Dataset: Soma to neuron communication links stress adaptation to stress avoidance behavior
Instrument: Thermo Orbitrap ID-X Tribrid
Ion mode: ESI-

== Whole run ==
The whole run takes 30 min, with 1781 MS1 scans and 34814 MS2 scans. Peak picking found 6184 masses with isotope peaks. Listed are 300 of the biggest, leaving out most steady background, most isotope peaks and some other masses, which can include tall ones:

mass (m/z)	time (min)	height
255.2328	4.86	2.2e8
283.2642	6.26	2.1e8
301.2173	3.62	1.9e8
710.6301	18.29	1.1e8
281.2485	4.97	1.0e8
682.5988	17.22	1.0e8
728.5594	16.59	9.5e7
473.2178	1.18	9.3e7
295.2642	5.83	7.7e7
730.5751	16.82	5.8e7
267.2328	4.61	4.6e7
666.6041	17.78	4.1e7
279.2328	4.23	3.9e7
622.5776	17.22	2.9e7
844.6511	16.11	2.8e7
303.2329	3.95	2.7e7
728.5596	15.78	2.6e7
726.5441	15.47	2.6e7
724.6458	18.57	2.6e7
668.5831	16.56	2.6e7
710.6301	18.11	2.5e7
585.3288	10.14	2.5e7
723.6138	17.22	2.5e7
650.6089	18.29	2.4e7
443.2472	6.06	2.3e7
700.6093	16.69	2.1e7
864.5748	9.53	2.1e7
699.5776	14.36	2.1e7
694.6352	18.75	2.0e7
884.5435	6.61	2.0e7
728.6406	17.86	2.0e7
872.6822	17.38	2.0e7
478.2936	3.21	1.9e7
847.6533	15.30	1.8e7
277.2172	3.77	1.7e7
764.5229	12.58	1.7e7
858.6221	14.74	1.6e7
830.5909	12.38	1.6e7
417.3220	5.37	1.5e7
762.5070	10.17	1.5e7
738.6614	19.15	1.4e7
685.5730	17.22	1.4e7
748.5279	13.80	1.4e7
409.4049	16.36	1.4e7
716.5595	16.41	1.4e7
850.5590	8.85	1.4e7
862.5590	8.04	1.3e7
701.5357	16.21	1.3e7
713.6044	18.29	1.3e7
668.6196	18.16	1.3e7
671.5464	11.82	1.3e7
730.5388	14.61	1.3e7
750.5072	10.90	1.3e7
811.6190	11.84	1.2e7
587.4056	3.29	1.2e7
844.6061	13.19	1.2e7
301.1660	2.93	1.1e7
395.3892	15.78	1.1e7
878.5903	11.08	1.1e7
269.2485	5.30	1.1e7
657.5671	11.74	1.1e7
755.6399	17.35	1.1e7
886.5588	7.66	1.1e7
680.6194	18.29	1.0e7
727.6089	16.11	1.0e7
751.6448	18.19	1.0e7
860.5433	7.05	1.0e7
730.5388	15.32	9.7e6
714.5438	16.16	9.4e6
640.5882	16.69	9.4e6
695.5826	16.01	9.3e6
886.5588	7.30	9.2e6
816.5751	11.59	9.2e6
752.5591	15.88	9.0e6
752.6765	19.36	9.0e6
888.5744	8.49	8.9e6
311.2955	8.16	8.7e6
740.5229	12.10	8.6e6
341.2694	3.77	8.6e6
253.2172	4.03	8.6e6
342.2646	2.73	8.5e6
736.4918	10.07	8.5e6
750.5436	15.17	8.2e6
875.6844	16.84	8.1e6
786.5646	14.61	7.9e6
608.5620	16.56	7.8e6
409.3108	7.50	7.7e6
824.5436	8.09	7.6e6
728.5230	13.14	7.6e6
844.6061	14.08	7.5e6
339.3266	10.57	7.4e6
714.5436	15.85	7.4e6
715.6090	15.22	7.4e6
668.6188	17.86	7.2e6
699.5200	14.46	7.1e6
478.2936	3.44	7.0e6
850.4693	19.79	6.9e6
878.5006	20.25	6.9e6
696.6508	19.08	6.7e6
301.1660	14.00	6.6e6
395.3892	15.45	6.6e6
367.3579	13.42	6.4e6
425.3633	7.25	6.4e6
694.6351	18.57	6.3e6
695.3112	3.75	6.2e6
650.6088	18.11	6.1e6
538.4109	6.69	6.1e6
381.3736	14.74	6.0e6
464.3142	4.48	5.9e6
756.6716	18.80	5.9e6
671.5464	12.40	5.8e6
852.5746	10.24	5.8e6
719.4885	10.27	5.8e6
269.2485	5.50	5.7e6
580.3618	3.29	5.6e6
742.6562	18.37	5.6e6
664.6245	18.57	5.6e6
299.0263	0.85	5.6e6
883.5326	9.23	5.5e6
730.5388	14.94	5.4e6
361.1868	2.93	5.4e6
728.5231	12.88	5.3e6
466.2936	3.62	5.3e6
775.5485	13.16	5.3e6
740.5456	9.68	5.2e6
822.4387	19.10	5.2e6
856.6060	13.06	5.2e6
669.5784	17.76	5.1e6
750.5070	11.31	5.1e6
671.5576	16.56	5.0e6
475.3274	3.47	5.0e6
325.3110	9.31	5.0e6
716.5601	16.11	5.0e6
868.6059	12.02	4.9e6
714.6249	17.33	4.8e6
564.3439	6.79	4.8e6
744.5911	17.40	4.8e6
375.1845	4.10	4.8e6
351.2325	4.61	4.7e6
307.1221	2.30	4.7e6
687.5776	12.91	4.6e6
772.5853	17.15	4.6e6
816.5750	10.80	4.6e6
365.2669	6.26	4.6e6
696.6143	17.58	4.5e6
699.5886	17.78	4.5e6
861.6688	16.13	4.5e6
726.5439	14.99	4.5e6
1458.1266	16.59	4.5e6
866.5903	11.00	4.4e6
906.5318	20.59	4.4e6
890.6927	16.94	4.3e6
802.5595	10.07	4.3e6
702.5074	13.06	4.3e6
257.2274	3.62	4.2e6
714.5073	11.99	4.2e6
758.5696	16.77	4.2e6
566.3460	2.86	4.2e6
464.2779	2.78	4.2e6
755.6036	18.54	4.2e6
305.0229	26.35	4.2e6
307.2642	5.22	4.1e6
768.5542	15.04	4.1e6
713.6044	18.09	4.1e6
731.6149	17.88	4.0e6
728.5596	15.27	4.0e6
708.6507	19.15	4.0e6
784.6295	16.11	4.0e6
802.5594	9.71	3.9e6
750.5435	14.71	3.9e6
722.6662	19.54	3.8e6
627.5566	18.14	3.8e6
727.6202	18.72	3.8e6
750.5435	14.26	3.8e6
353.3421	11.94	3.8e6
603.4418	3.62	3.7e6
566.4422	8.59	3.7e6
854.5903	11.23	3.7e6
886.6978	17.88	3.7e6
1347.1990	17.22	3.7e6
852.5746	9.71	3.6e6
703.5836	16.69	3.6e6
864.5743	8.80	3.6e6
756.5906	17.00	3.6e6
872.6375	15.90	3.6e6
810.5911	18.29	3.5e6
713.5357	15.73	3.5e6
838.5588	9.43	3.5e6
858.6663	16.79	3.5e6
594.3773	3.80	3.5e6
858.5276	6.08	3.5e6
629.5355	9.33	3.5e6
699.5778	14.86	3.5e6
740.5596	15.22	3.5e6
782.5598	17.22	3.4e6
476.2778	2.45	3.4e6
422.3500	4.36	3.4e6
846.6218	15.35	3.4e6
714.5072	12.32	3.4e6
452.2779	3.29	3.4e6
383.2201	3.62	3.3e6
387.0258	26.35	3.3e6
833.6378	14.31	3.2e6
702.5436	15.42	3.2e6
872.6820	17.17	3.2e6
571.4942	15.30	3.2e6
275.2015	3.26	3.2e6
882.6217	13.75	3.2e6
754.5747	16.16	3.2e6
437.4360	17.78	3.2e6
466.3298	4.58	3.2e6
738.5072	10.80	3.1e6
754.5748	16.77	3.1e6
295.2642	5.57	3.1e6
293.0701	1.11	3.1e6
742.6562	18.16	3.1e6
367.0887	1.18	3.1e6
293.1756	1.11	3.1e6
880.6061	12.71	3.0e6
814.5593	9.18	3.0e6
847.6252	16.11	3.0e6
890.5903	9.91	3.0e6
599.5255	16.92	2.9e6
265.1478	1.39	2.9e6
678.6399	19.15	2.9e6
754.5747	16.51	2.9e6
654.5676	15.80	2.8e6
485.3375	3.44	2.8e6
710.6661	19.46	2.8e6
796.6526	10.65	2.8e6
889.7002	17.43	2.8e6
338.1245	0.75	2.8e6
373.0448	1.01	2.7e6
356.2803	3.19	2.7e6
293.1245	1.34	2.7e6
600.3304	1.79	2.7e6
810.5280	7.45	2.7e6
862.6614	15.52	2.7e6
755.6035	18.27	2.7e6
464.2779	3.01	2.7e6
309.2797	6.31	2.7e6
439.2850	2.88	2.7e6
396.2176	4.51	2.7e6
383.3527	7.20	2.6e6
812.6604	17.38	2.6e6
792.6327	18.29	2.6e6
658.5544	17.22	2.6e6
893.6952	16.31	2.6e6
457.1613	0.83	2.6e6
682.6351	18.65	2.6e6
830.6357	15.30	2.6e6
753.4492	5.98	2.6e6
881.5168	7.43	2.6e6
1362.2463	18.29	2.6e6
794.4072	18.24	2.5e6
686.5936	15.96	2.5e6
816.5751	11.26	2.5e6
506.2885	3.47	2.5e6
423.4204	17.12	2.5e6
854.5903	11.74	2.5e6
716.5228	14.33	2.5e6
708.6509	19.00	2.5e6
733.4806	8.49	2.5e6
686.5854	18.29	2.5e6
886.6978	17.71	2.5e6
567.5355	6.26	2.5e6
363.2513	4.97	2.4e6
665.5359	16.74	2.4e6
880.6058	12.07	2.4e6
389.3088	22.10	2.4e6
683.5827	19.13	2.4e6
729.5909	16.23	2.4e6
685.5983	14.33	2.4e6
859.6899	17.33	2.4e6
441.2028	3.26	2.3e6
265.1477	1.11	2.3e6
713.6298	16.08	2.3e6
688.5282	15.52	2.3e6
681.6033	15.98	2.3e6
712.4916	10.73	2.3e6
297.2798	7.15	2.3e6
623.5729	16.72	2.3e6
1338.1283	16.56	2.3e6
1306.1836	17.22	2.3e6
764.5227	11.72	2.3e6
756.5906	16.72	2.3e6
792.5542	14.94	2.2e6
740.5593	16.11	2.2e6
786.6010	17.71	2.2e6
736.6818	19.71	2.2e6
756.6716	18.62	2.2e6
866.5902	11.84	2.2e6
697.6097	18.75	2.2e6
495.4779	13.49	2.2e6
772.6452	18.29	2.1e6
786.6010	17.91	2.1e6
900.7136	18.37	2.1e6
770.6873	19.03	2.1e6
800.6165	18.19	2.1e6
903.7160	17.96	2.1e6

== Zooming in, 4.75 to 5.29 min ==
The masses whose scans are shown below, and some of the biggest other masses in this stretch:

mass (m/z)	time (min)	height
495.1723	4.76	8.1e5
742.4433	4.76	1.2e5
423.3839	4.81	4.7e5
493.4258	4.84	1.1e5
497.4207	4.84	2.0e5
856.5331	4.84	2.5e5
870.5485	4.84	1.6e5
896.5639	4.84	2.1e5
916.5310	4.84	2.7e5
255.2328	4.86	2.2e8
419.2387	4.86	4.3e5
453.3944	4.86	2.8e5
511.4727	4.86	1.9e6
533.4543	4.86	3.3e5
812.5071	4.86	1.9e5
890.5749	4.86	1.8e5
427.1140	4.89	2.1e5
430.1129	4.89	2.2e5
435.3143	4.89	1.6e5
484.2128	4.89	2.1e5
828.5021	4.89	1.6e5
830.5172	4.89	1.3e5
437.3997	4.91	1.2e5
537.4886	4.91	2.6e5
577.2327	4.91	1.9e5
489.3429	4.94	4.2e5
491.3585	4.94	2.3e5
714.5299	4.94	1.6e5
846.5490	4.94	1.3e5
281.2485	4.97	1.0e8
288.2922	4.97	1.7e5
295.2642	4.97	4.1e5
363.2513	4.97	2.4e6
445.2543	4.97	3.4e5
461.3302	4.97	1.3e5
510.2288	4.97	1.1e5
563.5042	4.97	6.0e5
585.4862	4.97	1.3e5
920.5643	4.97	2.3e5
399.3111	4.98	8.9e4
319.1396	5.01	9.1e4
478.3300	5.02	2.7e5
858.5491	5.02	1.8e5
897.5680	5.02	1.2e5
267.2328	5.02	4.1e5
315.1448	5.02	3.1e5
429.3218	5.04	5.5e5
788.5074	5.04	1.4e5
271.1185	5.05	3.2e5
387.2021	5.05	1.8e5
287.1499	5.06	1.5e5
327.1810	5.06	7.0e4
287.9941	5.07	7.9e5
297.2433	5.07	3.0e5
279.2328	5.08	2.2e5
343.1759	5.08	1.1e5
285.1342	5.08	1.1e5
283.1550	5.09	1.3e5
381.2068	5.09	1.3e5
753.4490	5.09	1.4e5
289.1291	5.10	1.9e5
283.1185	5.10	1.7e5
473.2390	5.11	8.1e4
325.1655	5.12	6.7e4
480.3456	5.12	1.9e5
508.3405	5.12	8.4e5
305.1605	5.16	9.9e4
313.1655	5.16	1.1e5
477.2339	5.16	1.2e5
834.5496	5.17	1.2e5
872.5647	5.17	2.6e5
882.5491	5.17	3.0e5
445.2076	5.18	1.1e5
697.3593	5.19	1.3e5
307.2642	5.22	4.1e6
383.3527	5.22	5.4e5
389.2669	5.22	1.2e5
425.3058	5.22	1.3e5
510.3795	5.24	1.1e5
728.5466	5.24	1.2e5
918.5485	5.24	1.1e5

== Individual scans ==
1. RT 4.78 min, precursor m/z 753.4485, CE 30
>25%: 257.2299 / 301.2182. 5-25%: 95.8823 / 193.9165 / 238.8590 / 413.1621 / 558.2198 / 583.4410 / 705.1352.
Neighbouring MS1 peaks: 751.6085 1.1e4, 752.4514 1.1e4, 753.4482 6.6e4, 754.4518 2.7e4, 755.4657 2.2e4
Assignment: Composition C44H66O8P-; not identified further. This scan alone may not settle the call.

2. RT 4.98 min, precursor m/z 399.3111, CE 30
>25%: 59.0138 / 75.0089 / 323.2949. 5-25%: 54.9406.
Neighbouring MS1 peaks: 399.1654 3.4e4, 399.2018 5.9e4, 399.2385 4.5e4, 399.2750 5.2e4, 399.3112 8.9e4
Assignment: Composition C23H43O5-; not identified further. (p = 0.94).
Peak formulas, by exact mass:
m/z 59.0138 C2H3O2-
m/z 75.0089 C2H3O3-
m/z 323.2949 C21H39O2- loss of C2H4O3

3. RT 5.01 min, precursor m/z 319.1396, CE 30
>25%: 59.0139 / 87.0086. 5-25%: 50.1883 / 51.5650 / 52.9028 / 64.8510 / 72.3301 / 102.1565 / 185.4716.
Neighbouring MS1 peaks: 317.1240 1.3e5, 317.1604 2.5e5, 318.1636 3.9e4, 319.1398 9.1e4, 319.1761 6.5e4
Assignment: Best ion formula, uncertain: C14H23O8-. (p = 0.85).
Peak formulas, by exact mass:
m/z 59.0139 C2H3O2-
m/z 87.0086 C3H3O3-

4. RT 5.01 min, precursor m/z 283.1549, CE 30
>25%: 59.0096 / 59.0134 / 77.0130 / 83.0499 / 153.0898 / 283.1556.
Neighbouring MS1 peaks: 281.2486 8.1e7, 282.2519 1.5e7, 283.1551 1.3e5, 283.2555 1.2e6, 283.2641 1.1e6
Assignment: Composition C15H23O5-; not identified further. (p = 0.92).
Peak formulas, by exact mass:
m/z 59.0134 C2H3O2-
m/z 83.0499 C5H7O-
m/z 283.1556 precursor

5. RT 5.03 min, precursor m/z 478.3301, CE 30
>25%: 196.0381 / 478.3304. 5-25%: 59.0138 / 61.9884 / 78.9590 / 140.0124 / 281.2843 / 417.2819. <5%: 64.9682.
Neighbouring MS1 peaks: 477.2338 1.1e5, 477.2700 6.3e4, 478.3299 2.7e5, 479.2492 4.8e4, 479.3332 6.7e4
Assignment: Composition C24H49NO6P-; not identified further. (p = 0.99).
Peak formulas, by exact mass:
m/z 59.0138 C2H3O2-
m/z 78.9590 O3P-
m/z 140.0124 C2H7NO4P-
m/z 196.0381 C5H11NO5P-
m/z 281.2843 C19H37O-
m/z 478.3304 precursor

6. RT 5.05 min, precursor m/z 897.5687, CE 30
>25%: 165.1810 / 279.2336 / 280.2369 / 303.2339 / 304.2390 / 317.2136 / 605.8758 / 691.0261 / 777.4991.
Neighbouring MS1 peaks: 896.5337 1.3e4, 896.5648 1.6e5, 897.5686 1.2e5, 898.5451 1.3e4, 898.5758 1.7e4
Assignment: Best ion formula, uncertain: C48H83NO12P-. What was isolated is the M+1 isotope of that ion.

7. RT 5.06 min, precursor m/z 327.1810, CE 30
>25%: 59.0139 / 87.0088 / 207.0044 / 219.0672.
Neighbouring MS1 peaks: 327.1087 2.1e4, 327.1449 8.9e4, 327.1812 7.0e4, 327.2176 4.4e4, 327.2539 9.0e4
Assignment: Composition C17H27O6-; not identified further. (p = 0.91).
Peak formulas, by exact mass:
m/z 59.0139 C2H3O2-
m/z 87.0088 C3H3O3-

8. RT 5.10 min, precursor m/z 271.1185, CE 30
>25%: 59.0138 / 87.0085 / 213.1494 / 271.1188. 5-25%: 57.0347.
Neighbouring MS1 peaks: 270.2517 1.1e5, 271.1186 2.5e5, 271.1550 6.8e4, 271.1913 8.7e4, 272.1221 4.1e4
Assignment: Best ion formula, uncertain: C13H19O6-. (p = 0.52).
Peak formulas, by exact mass:
m/z 57.0347 C3H5O-
m/z 59.0138 C2H3O2-
m/z 87.0085 C3H3O3-
m/z 271.1188 precursor

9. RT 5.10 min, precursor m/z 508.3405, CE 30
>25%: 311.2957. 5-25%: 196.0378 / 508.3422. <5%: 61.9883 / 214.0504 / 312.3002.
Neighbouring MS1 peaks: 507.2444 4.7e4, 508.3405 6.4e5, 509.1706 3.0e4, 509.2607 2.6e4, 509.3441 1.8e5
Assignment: LPE 20:0, C25H52NO7P, [M-H]-; lysophosphatidylethanolamine by its class-specific fragments. The spectrum gives chain length, not branching or attachment site.
Peak formulas, by exact mass:
m/z 196.0378 C5H11NO5P-
m/z 311.2957 C20H39O2-
m/z 508.3422 precursor

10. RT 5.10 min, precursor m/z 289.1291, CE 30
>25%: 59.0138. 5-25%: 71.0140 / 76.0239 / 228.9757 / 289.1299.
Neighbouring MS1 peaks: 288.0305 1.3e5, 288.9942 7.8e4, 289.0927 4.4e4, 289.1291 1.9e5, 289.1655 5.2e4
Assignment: Likely formula C13H22O7 ([M-H]-, ion C13H21O7-). (p = 0.75) The spectrum may be mixed.
Peak formulas, by exact mass:
m/z 59.0138 C2H3O2-
m/z 71.0140 C3H3O2-
m/z 289.1299 precursor

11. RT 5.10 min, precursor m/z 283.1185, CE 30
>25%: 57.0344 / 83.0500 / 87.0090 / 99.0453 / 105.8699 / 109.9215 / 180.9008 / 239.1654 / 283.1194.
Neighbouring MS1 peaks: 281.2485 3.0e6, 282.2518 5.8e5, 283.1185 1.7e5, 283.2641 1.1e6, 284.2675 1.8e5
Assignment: Composition C14H19O6-; not identified further. This scan alone may not settle the call. (p = 0.94) The spectrum may be mixed.
Peak formulas, by exact mass:
m/z 57.0344 C3H5O-
m/z 83.0500 C5H7O-
m/z 87.0090 C3H3O3-
m/z 99.0453 C5H7O2-
m/z 283.1194 precursor

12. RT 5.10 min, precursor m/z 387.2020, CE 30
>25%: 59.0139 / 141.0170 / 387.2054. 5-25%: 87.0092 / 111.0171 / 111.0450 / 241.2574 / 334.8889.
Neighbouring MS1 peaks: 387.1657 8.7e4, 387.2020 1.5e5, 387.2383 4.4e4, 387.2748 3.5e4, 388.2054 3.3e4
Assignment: Best ion formula, uncertain: C19H31O8-. (p = 0.57) The spectrum may be mixed.
Peak formulas, by exact mass:
m/z 59.0139 C2H3O2-
m/z 87.0092 C3H3O3-
m/z 111.0450 C6H7O2-
m/z 387.2054 precursor

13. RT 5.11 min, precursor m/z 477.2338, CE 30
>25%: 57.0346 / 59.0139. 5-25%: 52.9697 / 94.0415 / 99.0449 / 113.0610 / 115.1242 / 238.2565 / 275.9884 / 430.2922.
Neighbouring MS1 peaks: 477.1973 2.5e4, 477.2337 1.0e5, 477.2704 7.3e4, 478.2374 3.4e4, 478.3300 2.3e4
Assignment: Best ion formula, uncertain: C22H37O11-. This scan alone may not settle the call. (p = 0.83) The spectrum may be mixed.
Peak formulas, by exact mass:
m/z 57.0346 C3H5O-
m/z 59.0139 C2H3O2-
m/z 94.0415 C6H6O-•
m/z 99.0449 C5H7O2-
m/z 113.0610 C6H9O2-

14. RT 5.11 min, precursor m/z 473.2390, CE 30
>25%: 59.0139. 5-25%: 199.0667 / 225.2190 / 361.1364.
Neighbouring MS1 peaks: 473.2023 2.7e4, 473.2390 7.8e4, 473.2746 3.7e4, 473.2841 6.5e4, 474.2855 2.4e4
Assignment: Best ion formula, uncertain: C23H37O10-. This scan alone may not settle the call. (p = 0.84) The spectrum may be mixed.
Peak formulas, by exact mass:
m/z 59.0139 C2H3O2-

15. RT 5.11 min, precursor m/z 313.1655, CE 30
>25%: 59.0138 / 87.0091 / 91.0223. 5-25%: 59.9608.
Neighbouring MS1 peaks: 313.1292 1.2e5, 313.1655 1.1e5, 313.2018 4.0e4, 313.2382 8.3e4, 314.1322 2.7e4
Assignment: Best ion formula, uncertain: C16H25O6-. (p = 0.85) The spectrum may be mixed.
Peak formulas, by exact mass:
m/z 59.0138 C2H3O2-
m/z 87.0091 C3H3O3-

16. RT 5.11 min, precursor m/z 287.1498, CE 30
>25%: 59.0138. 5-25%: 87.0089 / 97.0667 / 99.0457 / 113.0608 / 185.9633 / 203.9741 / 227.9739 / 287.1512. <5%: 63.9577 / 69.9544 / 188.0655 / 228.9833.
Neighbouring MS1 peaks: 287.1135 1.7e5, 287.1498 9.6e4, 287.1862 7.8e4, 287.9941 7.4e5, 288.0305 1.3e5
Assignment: Best ion formula, uncertain: C14H23O6-. (p = 0.57) The spectrum may be mixed.
Peak formulas, by exact mass:
m/z 59.0138 C2H3O2-
m/z 87.0089 C3H3O3-
m/z 97.0667 C6H9O-
m/z 99.0457 C5H7O2-
m/z 113.0608 C6H9O2-
m/z 287.1512 precursor

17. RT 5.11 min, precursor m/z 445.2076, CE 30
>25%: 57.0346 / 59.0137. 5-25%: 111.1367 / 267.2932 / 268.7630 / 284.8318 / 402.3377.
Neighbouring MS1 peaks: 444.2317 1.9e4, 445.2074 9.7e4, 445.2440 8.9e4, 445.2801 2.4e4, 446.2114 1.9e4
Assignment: Best ion formula, uncertain: C21H33O10-. This ion alone may not settle the call. (p = 0.85) The spectrum may be mixed.
Peak formulas, by exact mass:
m/z 57.0346 C3H5O-
m/z 59.0137 C2H3O2-

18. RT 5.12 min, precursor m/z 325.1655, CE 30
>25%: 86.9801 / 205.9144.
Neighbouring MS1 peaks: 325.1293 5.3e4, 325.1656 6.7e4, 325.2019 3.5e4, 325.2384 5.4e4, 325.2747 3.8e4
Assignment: Best ion formula, uncertain: C17H25O6-. This ion alone may not settle the call. The spectrum may be mixed.

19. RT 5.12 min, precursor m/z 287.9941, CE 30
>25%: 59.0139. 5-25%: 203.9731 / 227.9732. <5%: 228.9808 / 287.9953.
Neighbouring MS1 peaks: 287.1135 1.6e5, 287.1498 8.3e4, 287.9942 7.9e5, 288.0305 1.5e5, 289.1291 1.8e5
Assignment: Neutral losses: C2H4O2 to 227.9732. Ranked ion formulas (unconfirmed): C8H8N3O5P2- 0.68; C6H11NO8PS- 0.29. If right, neutral C8H9N3O5P2, [M-H]-. If C8H8N3O5P2-: assigned product ions: 227.9732 C6H4N3O3P2-, 203.9731 C4H4N3O3P2-, 59.0139 C2H3O2-. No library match.

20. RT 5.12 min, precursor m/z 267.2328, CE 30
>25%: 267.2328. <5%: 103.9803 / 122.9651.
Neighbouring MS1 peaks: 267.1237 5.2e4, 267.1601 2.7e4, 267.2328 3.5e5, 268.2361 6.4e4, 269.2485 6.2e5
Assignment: Composition C17H31O2-; not identified further. This scan alone may not settle the call.

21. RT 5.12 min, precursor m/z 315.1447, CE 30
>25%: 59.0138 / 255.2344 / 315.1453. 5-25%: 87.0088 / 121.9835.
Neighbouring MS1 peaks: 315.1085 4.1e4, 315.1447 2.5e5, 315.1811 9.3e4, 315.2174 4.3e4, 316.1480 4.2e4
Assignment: Best ion formula, uncertain: C15H23O7-. This scan alone may not settle the call. (p = 0.84).
Peak formulas, by exact mass:
m/z 59.0138 C2H3O2-
m/z 87.0088 C3H3O3-
m/z 315.1453 precursor

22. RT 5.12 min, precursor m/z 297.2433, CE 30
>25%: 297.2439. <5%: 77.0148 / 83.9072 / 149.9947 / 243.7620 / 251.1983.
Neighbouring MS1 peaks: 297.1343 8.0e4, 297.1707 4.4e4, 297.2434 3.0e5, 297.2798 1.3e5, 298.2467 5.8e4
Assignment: Best ion formula, uncertain: C18H33O3-. The spectrum may be mixed.

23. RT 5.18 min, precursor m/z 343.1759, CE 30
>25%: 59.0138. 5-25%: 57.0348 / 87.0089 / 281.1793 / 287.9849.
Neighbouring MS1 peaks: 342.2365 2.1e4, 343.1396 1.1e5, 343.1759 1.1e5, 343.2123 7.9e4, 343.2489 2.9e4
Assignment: Composition C17H27O7-; not identified further. (p = 0.93).
Peak formulas, by exact mass:
m/z 57.0348 C3H5O-
m/z 59.0138 C2H3O2-
m/z 87.0089 C3H3O3-

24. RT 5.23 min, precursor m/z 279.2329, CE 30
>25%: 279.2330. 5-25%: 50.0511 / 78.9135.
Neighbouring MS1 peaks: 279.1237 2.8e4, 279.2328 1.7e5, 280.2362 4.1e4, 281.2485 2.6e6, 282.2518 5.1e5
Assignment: Best ion formula, uncertain: C18H31O2-. This scan alone may not settle the call.

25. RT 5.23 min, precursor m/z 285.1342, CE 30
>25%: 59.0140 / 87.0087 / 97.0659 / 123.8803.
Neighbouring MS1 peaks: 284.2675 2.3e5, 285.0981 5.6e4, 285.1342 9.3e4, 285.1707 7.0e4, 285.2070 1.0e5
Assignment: Best ion formula, uncertain: C14H21O6-. (p = 0.89) The spectrum may be mixed.
Peak formulas, by exact mass:
m/z 59.0140 C2H3O2-
m/z 87.0087 C3H3O3-
m/z 97.0659 C6H9O-

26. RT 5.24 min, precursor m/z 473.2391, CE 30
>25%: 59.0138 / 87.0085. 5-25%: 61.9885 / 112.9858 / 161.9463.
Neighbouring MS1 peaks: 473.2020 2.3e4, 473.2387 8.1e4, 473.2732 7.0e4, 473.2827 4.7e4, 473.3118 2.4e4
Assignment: Best ion formula, uncertain: C23H37O10-. This scan alone may not settle the call. (p = 0.83) The spectrum may be mixed.
Peak formulas, by exact mass:
m/z 59.0138 C2H3O2-
m/z 87.0085 C3H3O3-

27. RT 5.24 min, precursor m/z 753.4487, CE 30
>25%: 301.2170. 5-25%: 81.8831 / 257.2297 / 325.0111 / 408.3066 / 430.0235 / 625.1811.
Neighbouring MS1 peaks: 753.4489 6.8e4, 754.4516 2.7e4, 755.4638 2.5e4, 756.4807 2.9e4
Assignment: [M-H]- of C44H67O8P; a weak lead is CCC=CCC=CCC=CCC=CCC=CCCCC(=O)OCC(COP(=O)(O)OC)OC(=O)CCCC=CCC=CCC=CCC=CCC=CCC or something close to it. This scan alone may not settle the call. (p = 0.58).
Peak formulas, by exact mass:
m/z 301.2170 C20H29O2-
m/z 325.0111 C13H10O8P-

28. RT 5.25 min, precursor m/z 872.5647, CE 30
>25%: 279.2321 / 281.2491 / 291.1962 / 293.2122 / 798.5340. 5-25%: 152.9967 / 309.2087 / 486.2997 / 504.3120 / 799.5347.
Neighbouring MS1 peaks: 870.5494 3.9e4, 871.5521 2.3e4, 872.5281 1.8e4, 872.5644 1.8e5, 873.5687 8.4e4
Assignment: Best ion formula, uncertain: C46H83NO12P-. (p = 0.63). Likely class: Glycerophospholipids.
Peak formulas, by exact mass:
m/z 152.9967 C3H6O5P-
m/z 279.2321 C18H31O2-
m/z 281.2491 C18H33O2-
m/z 291.1962 C18H27O3-
m/z 293.2122 C18H29O3-
m/z 486.2997 C25H45NO6P-

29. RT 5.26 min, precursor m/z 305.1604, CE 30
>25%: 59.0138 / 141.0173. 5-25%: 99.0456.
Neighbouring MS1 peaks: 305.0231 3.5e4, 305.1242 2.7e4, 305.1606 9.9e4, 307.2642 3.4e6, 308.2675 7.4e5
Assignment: Best ion formula, uncertain: C14H25O7-. (p = 0.54) The spectrum may be mixed.
Peak formulas, by exact mass:
m/z 59.0138 C2H3O2-
m/z 99.0456 C5H7O2-

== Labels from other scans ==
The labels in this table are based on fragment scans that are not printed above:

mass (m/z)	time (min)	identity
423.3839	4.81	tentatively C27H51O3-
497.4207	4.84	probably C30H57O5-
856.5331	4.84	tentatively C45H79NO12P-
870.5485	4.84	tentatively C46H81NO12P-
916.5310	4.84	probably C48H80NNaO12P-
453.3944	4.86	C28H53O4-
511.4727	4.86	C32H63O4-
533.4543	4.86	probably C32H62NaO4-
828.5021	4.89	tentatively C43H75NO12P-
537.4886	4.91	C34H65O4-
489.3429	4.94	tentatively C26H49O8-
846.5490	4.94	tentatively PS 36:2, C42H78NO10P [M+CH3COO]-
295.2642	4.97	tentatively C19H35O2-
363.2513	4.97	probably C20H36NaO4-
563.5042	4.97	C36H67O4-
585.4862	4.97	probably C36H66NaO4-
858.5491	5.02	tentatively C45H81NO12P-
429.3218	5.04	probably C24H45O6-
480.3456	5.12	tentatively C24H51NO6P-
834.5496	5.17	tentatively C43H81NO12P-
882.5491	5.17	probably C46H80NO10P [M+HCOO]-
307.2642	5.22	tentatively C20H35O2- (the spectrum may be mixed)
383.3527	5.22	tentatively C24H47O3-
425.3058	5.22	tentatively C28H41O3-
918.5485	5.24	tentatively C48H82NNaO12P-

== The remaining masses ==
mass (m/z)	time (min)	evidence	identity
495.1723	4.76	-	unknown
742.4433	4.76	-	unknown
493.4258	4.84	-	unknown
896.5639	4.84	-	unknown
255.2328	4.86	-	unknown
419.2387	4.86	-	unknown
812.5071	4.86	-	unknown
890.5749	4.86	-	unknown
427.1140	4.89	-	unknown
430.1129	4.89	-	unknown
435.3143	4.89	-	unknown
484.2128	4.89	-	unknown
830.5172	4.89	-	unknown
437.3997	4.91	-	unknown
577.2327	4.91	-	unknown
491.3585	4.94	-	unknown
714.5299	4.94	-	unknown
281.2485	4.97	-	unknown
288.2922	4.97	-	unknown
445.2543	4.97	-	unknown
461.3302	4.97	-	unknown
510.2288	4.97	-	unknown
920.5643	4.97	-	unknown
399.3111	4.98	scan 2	C23H43O5-
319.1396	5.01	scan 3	tentatively C14H23O8-
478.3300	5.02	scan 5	C24H49NO6P-
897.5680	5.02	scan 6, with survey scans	probably an isotope peak of 896.5645
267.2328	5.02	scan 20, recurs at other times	probably C17H31O2- (perhaps background, or a peak's tail)
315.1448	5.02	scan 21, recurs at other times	tentatively C15H23O7- (perhaps background, or a peak's tail)
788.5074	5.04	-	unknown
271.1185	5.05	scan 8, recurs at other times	tentatively C13H19O6- (perhaps background, or a peak's tail)
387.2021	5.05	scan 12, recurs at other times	tentatively C19H31O8- (the spectrum may be mixed) (perhaps background, or a peak's tail)
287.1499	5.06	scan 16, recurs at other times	tentatively C14H23O6- (the spectrum may be mixed) (perhaps background, or a peak's tail)
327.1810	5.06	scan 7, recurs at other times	C17H27O6- (perhaps background, or a peak's tail)
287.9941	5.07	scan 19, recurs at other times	unknown (perhaps background, or a peak's tail)
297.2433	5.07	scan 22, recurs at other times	tentatively C18H33O3- (the spectrum may be mixed) (perhaps background, or a peak's tail)
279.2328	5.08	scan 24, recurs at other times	tentatively C18H31O2- (perhaps background, or a peak's tail)
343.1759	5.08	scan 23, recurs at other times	C17H27O7- (perhaps background, or a peak's tail)
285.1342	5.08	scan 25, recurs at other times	tentatively C14H21O6- (the spectrum may be mixed) (perhaps background, or a peak's tail)
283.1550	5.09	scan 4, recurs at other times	C15H23O5- (perhaps background, or a peak's tail)
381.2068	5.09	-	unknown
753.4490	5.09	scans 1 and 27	tentatively CCC=CCC=CCC=CCC=CCC=CCCCC(=O)OCC(COP(=O)(O)OC)OC(=O)CCCC=CCC=CCC=CCC=CCC=CCC or an isomer, C44H67O8P [M-H]-
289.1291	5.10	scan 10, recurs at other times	probably C13H22O7 [M-H]- (the spectrum may be mixed) (perhaps background, or a peak's tail)
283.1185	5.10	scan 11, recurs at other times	probably C14H19O6- (the spectrum may be mixed) (perhaps background, or a peak's tail)
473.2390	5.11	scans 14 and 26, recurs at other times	tentatively C23H37O10- (the spectrum may be mixed) (perhaps background, or a peak's tail)
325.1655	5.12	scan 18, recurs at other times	tentatively C17H25O6- (the spectrum may be mixed) (perhaps background, or a peak's tail)
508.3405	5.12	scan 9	LPE 20:0, C25H52NO7P [M-H]-
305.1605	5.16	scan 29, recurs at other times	tentatively C14H25O7- (the spectrum may be mixed) (perhaps background, or a peak's tail)
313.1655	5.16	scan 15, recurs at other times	tentatively C16H25O6- (the spectrum may be mixed) (perhaps background, or a peak's tail)
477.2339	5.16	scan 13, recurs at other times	tentatively C22H37O11- (the spectrum may be mixed) (perhaps background, or a peak's tail)
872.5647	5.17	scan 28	tentatively C46H83NO12P-
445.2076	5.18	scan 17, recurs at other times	tentatively C21H33O10- (the spectrum may be mixed) (perhaps background, or a peak's tail)
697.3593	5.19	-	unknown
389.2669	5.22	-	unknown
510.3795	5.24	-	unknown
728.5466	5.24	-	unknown